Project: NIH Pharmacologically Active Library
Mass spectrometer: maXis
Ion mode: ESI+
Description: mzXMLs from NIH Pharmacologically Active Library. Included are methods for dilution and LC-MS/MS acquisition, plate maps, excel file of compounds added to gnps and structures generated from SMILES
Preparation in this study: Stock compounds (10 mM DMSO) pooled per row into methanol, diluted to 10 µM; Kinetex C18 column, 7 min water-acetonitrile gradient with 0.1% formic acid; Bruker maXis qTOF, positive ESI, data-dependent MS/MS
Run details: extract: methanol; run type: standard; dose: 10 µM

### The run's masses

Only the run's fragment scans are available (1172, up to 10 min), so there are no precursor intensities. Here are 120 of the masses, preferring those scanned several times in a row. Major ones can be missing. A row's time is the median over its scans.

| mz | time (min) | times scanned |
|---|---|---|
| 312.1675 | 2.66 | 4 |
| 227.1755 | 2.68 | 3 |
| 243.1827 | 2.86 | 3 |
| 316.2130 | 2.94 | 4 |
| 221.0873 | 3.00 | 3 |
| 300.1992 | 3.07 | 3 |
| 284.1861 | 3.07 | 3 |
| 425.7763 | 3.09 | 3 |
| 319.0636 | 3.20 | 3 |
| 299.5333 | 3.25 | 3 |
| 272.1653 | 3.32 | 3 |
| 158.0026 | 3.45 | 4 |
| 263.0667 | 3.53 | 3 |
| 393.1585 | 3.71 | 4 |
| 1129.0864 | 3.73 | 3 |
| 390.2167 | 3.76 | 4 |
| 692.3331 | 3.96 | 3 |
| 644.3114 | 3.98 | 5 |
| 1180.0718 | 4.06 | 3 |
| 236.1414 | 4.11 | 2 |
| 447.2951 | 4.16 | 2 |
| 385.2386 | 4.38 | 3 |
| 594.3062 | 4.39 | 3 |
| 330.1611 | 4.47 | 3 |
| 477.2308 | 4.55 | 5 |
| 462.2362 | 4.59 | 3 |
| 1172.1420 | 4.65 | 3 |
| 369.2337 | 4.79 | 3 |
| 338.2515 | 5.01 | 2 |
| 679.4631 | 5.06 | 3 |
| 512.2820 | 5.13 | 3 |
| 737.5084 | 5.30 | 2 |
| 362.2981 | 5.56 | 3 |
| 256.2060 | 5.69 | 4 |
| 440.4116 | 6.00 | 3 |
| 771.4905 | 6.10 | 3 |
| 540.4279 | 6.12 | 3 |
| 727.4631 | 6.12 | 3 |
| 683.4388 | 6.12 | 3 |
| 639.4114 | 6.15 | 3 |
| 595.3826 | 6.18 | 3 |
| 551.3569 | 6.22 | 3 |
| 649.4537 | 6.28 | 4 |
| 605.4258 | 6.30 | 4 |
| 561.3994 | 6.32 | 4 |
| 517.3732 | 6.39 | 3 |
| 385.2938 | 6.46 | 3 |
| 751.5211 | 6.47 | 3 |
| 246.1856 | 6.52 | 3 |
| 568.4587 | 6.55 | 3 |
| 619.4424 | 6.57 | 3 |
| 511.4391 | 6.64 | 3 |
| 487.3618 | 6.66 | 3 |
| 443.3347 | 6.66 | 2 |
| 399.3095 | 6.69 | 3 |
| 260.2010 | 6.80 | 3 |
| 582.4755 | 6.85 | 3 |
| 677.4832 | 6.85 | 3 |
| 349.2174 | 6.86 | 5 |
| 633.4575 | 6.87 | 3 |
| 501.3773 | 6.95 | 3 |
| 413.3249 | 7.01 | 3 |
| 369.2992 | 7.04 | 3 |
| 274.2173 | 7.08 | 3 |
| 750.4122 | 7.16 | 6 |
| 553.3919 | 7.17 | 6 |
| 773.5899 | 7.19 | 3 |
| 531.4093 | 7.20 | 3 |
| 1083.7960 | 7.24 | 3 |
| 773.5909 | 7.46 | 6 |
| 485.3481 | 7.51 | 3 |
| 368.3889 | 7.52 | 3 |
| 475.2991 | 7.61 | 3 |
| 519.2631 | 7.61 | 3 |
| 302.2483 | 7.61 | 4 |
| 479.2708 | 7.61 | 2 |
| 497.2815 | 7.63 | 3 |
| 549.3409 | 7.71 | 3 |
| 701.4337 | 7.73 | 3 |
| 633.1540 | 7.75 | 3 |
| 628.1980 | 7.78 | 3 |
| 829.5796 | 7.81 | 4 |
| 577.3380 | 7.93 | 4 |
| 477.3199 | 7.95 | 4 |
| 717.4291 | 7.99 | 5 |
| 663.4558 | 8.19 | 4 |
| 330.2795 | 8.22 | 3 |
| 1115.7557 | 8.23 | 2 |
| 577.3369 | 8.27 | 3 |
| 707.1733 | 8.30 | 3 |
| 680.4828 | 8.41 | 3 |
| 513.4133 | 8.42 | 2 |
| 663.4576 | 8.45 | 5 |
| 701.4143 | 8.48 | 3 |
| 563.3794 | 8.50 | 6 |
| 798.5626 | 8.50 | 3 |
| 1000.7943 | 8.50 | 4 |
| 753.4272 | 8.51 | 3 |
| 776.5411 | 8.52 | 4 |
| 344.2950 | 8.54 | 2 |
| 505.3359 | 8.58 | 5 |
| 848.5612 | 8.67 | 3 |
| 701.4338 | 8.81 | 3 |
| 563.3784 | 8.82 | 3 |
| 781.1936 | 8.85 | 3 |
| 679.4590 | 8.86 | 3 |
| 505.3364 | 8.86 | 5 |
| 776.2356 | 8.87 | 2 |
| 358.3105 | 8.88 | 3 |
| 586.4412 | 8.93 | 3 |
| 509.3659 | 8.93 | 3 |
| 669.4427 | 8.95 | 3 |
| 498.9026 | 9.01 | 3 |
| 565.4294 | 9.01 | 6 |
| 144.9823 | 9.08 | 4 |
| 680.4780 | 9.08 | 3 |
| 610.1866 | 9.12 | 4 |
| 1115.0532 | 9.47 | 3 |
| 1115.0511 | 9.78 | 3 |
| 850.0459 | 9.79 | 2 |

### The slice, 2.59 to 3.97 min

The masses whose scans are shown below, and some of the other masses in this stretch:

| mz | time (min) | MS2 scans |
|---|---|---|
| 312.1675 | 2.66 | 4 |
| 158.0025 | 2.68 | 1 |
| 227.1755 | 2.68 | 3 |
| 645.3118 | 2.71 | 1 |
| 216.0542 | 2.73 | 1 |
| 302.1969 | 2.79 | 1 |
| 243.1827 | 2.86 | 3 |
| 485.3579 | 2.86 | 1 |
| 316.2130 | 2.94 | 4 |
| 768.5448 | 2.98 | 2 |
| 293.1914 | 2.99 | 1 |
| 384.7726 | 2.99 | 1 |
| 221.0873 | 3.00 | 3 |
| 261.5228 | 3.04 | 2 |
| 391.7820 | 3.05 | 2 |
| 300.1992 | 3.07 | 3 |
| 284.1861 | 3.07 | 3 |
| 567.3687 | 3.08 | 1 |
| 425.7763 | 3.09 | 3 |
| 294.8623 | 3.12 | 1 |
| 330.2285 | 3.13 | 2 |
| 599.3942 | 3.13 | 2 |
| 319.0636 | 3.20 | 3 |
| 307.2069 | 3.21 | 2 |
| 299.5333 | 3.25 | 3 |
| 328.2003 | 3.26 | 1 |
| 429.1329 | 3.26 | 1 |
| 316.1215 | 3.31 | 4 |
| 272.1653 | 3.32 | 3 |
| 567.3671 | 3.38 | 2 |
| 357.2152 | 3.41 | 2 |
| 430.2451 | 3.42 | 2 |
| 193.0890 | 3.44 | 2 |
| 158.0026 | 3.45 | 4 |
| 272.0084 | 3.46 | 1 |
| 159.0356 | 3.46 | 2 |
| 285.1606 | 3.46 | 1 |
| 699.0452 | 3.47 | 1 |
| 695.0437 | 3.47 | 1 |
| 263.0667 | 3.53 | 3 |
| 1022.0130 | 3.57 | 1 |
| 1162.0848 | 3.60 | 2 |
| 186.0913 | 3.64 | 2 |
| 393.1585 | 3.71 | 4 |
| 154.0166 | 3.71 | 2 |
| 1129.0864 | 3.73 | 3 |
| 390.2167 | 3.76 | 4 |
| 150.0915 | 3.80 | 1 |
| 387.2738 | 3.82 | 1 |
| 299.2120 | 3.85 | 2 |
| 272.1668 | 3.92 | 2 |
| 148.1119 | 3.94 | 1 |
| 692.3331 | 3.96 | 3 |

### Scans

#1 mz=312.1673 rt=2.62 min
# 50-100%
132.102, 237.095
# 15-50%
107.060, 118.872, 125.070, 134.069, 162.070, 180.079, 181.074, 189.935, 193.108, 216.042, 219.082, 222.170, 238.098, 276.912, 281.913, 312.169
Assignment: Xanthinol, CN(CCO)CC(O)Cn1cnc2c1c(=O)n(C)c(=O)n2C; C13H21N5O4, [M+H]+. No standard was run.

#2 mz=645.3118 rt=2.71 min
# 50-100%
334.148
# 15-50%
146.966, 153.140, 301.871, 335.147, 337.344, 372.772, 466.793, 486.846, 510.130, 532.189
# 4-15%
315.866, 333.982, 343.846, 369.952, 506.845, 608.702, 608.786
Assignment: Comes out with scan 1, and together they fit one molecule, C13H21N5O4, as [M+H]+ there and [2M+Na]+ here. Xanthinol, CN(CCO)CC(O)Cn1cnc2c1c(=O)n(C)c(=O)n2C; C13H21N5O4, [2M+Na]+. No standard was run. Likely class: Imidazopyrimidines. This ion alone may not settle the call.
Peaks:
  153.140 C9H17N2+
  532.189 C19H27N9NaO8+

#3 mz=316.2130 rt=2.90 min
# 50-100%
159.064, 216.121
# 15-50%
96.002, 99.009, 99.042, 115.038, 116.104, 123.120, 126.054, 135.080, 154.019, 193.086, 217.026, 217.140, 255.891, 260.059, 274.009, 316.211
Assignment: Ion formula probably C16H30NO5+. A better scan would help confirm this. Some main peaks are unassigned, so the spectrum may be mixed.

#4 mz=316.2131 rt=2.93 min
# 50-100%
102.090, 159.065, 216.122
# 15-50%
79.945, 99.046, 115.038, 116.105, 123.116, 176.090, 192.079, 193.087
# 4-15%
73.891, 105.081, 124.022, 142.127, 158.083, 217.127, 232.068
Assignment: C16H30NO5+; most likely C16H29NO5 as [M+H]+. No structure assigned.
Chance of each structure for C16H29NO5 [M+H]+:
  COC(=O)CCC(=O)OCCN1C(C)(C)CC(O)CC1(C)C: 0.41
  C=C(CC(=O)OC)OOCCN1C(C)(C)CC(O)CC1(C)C: 0.04
  COC(=O)CCC(=O)OCCN1C(C)(C)CCC(O)C1(C)C: 0.04
  other: 0.51
Peaks:
  102.090 C5H12NO+
  115.038 C5H7O3+
  116.105 C6H14NO+
  123.116 C9H15+
  124.022 C2H6NO5+
  159.065 C7H11O4+
  176.090 C7H14NO4+
  216.122 C10H18NO4+

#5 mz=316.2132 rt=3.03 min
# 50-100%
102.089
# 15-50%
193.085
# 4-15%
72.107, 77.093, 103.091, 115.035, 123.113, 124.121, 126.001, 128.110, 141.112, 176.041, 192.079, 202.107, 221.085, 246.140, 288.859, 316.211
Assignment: Ion formula probably C16H30NO5+. A better scan would help confirm this.
Chance of each structure:
  COC(=O)CCC(=O)OCCN1C(C)(C)CC(O)CC1(C)C as [M+H]+: 0.10
  CCC=CC[N+](C)(CCOC)CCOC(=O)CCC(=O)OC as [M]+: 0.05
  COC(=O)CCC(=O)OCCN1C(C)(C)CCC(O)C1(C)C as [M+H]+: 0.03
  other: 0.82
Peaks:
  102.089 C5H12NO+
  202.107 C9H16NO4+
  316.211 precursor

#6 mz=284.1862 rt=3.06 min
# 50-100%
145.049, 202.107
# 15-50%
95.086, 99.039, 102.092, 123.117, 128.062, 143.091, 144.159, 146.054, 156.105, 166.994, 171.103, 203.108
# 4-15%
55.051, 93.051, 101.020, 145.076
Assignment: Ion formula probably C15H26NO4+.

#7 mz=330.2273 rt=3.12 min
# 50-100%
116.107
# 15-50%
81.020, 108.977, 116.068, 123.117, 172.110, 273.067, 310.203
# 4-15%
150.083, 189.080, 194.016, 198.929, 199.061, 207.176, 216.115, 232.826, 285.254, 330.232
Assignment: C17H32NO5+; most likely C17H31NO5 as [M+H]+. No structure assigned. A better scan would help confirm this.
Peaks:
  116.107 C6H14NO+
  123.117 C9H15+
  172.110 C12H14N+
  207.176 C14H23O+

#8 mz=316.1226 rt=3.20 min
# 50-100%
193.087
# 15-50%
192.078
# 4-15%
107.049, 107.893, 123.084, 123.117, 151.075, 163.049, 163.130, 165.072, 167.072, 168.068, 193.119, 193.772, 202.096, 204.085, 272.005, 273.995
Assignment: Tentatively Bumetrizole, Cc1cc(-n2nc3ccc(Cl)cc3n2)c(O)c(C(C)(C)C)c1 (C17H18ClN3O, [M+H]+). A better scan would help confirm this.
Chance of each structure for C17H18ClN3O [M+H]+:
  Bumetrizole, Cc1cc(-n2nc3ccc(Cl)cc3n2)c(O)c(C(C)(C)C)c1: 0.53
  other: 0.47
Peaks:
  107.049 C7H7O+
  123.117 C9H15+
  192.078 C14H10N+

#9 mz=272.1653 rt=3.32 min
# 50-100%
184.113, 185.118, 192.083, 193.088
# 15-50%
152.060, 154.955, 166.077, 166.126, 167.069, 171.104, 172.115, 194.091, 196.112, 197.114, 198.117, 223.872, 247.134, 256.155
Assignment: Ion formula probably C17H22NO2+. Some main peaks are unassigned, so the spectrum may be mixed.

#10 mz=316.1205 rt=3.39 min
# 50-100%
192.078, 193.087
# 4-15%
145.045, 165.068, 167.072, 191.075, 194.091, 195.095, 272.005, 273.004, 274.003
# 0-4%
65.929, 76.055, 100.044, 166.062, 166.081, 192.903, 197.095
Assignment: Tentatively Bumetrizole, Cc1cc(-n2nc3ccc(Cl)cc3n2)c(O)c(C(C)(C)C)c1 (C17H18ClN3O, [M+H]+). A better scan would help confirm this.
Chance of each structure for C17H18ClN3O [M+H]+:
  Bumetrizole, Cc1cc(-n2nc3ccc(Cl)cc3n2)c(O)c(C(C)(C)C)c1: 0.52
  other: 0.48
Peaks:
  165.068 C13H9+
  192.078 C14H10N+

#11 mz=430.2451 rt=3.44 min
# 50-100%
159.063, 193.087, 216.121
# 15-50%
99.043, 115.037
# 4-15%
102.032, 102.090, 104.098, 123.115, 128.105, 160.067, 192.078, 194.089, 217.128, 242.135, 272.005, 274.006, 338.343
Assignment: [M+H]+ of C21H35NO8, probably COC(=O)CCC(=O)OCCN1C(C)(C)CC(OC(=O)CCC(=O)OC)CC1(C)C. A better scan would help confirm this.
Chance of each structure for C21H35NO8 [M+H]+:
  COC(=O)CCC(=O)OCCN1C(C)(C)CC(OC(=O)CCC(=O)OC)CC1(C)C: 0.71
  other: 0.29
Peaks:
  99.043 C5H7O2+
  102.032 C7H4N+
  102.090 C5H12NO+
  115.037 C5H7O3+ (piece *C(=O)CCC(=O)OC)
  123.115 C9H15+
  128.105 C7H14NO+
  159.063 C7H11O4+ (piece *CCOC(=O)CCC(=O)OC)
  216.121 C10H18NO4+
  242.135 C12H20NO4+

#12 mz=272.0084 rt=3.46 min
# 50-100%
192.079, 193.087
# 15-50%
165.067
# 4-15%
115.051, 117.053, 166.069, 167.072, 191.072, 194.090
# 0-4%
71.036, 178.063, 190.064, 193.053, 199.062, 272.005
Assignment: Ion formula probably C14H11BrN+.
Peaks:
  192.079 C14H10N+ (loss of HBr)
  272.005 precursor

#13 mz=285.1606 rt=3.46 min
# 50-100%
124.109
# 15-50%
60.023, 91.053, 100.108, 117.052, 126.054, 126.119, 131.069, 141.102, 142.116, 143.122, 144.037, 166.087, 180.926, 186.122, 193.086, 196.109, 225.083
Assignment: Composition C17H21N2O2+; not identified further. A better scan would help confirm this. Some main peaks are unassigned, so the spectrum may be mixed.

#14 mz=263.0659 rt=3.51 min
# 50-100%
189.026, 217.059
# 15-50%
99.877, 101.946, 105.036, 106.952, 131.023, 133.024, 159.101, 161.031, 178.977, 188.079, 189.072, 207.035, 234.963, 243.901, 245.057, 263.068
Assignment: Composition C12H11N2O5+; not identified further. Some main peaks are unassigned, so the spectrum may be mixed.

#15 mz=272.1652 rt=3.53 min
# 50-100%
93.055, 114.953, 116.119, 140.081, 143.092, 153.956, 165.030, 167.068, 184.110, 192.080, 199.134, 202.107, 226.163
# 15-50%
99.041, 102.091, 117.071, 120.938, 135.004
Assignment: Ion formula probably C17H22NO2+. Some main peaks are unassigned, so the spectrum may be mixed.

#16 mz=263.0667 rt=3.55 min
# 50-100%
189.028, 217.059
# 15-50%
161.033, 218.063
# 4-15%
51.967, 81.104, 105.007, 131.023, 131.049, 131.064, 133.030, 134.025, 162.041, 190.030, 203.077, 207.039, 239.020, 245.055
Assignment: cinoxacin, CCn1nc(C(=O)O)c(=O)c2cc3c(cc21)OCO3; C12H10N2O5, [M+H]+. No standard was run. Likely class: Diazanaphthalenes.
Chance of each structure for C12H10N2O5 [M+H]+:
  cinoxacin, CCn1nc(C(=O)O)c(=O)c2cc3c(cc21)OCO3: 1.00
  other: 0.00
Peaks:
  131.049 C9H7O+
  133.030 C8H5O2+
  161.033 C8H5N2O2+
  189.028 C9H5N2O3+ (loss of C3H6O2)
  207.039 C9H7N2O4+ (loss of C3H4O)
  217.059 C11H9N2O3+ (loss of CH2O2)
  245.055 C12H9N2O4+ (loss of H2O)

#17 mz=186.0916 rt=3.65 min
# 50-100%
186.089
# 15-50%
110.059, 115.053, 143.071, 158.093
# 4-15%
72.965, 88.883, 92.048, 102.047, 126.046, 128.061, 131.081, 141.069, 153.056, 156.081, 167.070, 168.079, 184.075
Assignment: Composition C12H12NO+; not identified further.

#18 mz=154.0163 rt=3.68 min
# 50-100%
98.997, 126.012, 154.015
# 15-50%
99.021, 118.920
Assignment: Ion formula probably C6H5ClN3+. A better scan would help confirm this.

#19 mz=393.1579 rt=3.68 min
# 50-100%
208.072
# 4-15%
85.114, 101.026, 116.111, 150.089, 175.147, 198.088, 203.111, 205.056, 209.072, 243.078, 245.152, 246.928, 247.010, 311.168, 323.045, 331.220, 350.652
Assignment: Tentatively Pirfenidone, Cc1ccc(=O)n(-c2ccccc2)c1 (C12H11NO, [2M+Na]+). This ion alone may not settle the call.
Peaks:
  150.089 C7H13NNaO+
  198.088 C11H13NNaO+
  208.072 C12H11NNaO+

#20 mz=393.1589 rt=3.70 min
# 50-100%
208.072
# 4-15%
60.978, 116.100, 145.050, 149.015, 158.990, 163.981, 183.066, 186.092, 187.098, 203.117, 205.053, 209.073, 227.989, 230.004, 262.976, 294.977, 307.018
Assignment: Tentatively Pirfenidone, Cc1ccc(=O)n(-c2ccccc2)c1 (C12H11NO, [2M+Na]+). This ion alone may not settle the call.
Peaks:
  186.092 C12H12NO+
  208.072 C12H11NNaO+

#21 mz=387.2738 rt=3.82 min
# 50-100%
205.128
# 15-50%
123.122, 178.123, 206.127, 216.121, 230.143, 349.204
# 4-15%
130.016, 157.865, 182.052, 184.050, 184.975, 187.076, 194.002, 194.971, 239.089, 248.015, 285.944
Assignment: Composition C20H36N4NaO2+; not identified further. A better scan would help confirm this. Some main peaks are unassigned, so the spectrum may be mixed.

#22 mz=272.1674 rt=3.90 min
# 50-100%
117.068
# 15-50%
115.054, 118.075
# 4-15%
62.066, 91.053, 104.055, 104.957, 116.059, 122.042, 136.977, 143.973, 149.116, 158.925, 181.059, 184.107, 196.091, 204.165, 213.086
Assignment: Ion formula probably C17H22NO2+. A better scan would help confirm this.
Peaks:
  91.053 C7H7+
  115.054 C9H7+
  117.068 C9H9+

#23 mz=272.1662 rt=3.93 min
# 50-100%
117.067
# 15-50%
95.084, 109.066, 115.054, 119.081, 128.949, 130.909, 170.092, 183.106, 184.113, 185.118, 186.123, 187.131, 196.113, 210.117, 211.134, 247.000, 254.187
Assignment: Ion formula probably C17H22NO2+. A better scan would help confirm this. Some main peaks are unassigned, so the spectrum may be mixed.

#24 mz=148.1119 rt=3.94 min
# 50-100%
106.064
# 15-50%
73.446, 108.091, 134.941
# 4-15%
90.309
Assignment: C10H14N+; most likely C10H13N as [M+H]+. No structure assigned.
Chance of each structure for C10H13N [M+H]+:
  2-Methyltetrahydroquinoline, CC1CCc2ccccc2N1: 0.16
  other: 0.84
Peaks:
  106.064 C7H8N+ (loss of C3H6)

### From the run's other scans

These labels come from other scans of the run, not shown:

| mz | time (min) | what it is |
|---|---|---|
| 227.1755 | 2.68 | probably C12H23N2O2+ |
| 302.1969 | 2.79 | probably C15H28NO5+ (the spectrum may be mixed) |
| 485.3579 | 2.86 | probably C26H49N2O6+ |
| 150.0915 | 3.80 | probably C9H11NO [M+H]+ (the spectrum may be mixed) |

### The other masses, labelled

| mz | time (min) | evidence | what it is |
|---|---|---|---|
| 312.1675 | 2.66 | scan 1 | likely Xanthinol, C13H21N5O4 [M+H]+ |
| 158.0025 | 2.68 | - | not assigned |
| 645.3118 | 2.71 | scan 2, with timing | probably [2M+Na]+ of the molecule that gives 312.1675 (likely Xanthinol) |
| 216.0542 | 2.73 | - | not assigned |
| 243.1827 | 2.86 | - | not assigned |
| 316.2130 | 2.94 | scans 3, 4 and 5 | probably C16H29NO5 [M+H]+ |
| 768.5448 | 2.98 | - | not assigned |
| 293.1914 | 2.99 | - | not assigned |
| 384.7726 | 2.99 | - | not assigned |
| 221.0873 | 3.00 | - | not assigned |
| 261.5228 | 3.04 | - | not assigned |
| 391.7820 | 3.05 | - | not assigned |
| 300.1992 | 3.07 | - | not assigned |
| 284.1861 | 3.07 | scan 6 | tentatively C15H26NO4+ |
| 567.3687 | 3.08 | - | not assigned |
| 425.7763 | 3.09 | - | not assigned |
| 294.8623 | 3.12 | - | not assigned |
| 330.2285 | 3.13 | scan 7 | probably C17H31NO5 [M+H]+ |
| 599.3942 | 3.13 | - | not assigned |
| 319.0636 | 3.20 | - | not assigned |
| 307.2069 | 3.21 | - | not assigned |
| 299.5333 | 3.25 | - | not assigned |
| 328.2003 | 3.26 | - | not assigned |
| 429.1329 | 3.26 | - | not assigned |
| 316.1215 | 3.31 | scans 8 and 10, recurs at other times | tentatively Bumetrizole, C17H18ClN3O [M+H]+, usually a lab contaminant (perhaps background, or a peak's tail) |
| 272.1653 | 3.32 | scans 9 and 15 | tentatively C17H22NO2+ (the spectrum may be mixed) |
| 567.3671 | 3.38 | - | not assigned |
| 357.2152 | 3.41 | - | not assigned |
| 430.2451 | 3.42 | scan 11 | likely COC(=O)CCC(=O)OCCN1C(C)(C)CC(OC(=O)CCC(=O)OC)CC1(C)C, C21H35NO8 [M+H]+, usually a lab contaminant |
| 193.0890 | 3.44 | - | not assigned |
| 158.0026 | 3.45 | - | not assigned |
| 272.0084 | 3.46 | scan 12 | tentatively C14H11BrN+ |
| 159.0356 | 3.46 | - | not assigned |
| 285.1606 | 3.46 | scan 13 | probably C17H21N2O2+ (the spectrum may be mixed) |
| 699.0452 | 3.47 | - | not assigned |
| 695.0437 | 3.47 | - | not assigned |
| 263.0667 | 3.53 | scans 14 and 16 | cinoxacin, C12H10N2O5 [M+H]+ |
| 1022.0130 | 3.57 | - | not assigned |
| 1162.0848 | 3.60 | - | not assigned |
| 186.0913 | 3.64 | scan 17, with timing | probably [M+H]+ of the molecule that gives 393.1585 (tentatively Pirfenidone) |
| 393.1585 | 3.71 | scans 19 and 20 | tentatively Pirfenidone, C12H11NO [2M+Na]+ |
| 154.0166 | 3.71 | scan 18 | tentatively C6H5ClN3+ |
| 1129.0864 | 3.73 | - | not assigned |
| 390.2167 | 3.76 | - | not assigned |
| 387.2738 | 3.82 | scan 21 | probably C20H36N4NaO2+ (the spectrum may be mixed) |
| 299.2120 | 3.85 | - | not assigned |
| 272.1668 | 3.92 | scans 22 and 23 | tentatively C17H22NO2+ |
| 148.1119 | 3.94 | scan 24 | probably C10H13N [M+H]+ |
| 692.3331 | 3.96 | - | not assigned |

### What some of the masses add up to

- At 2.66 min, 2 masses probably come from one molecule, likely Xanthinol (C13H21N5O4): 312.1675 [M+H]+ and 645.3118 [2M+Na]+.
- At 3.71 min, 2 masses probably come from one molecule, tentatively Pirfenidone (C12H11NO): 393.1585 [2M+Na]+ and 186.0913 [M+H]+.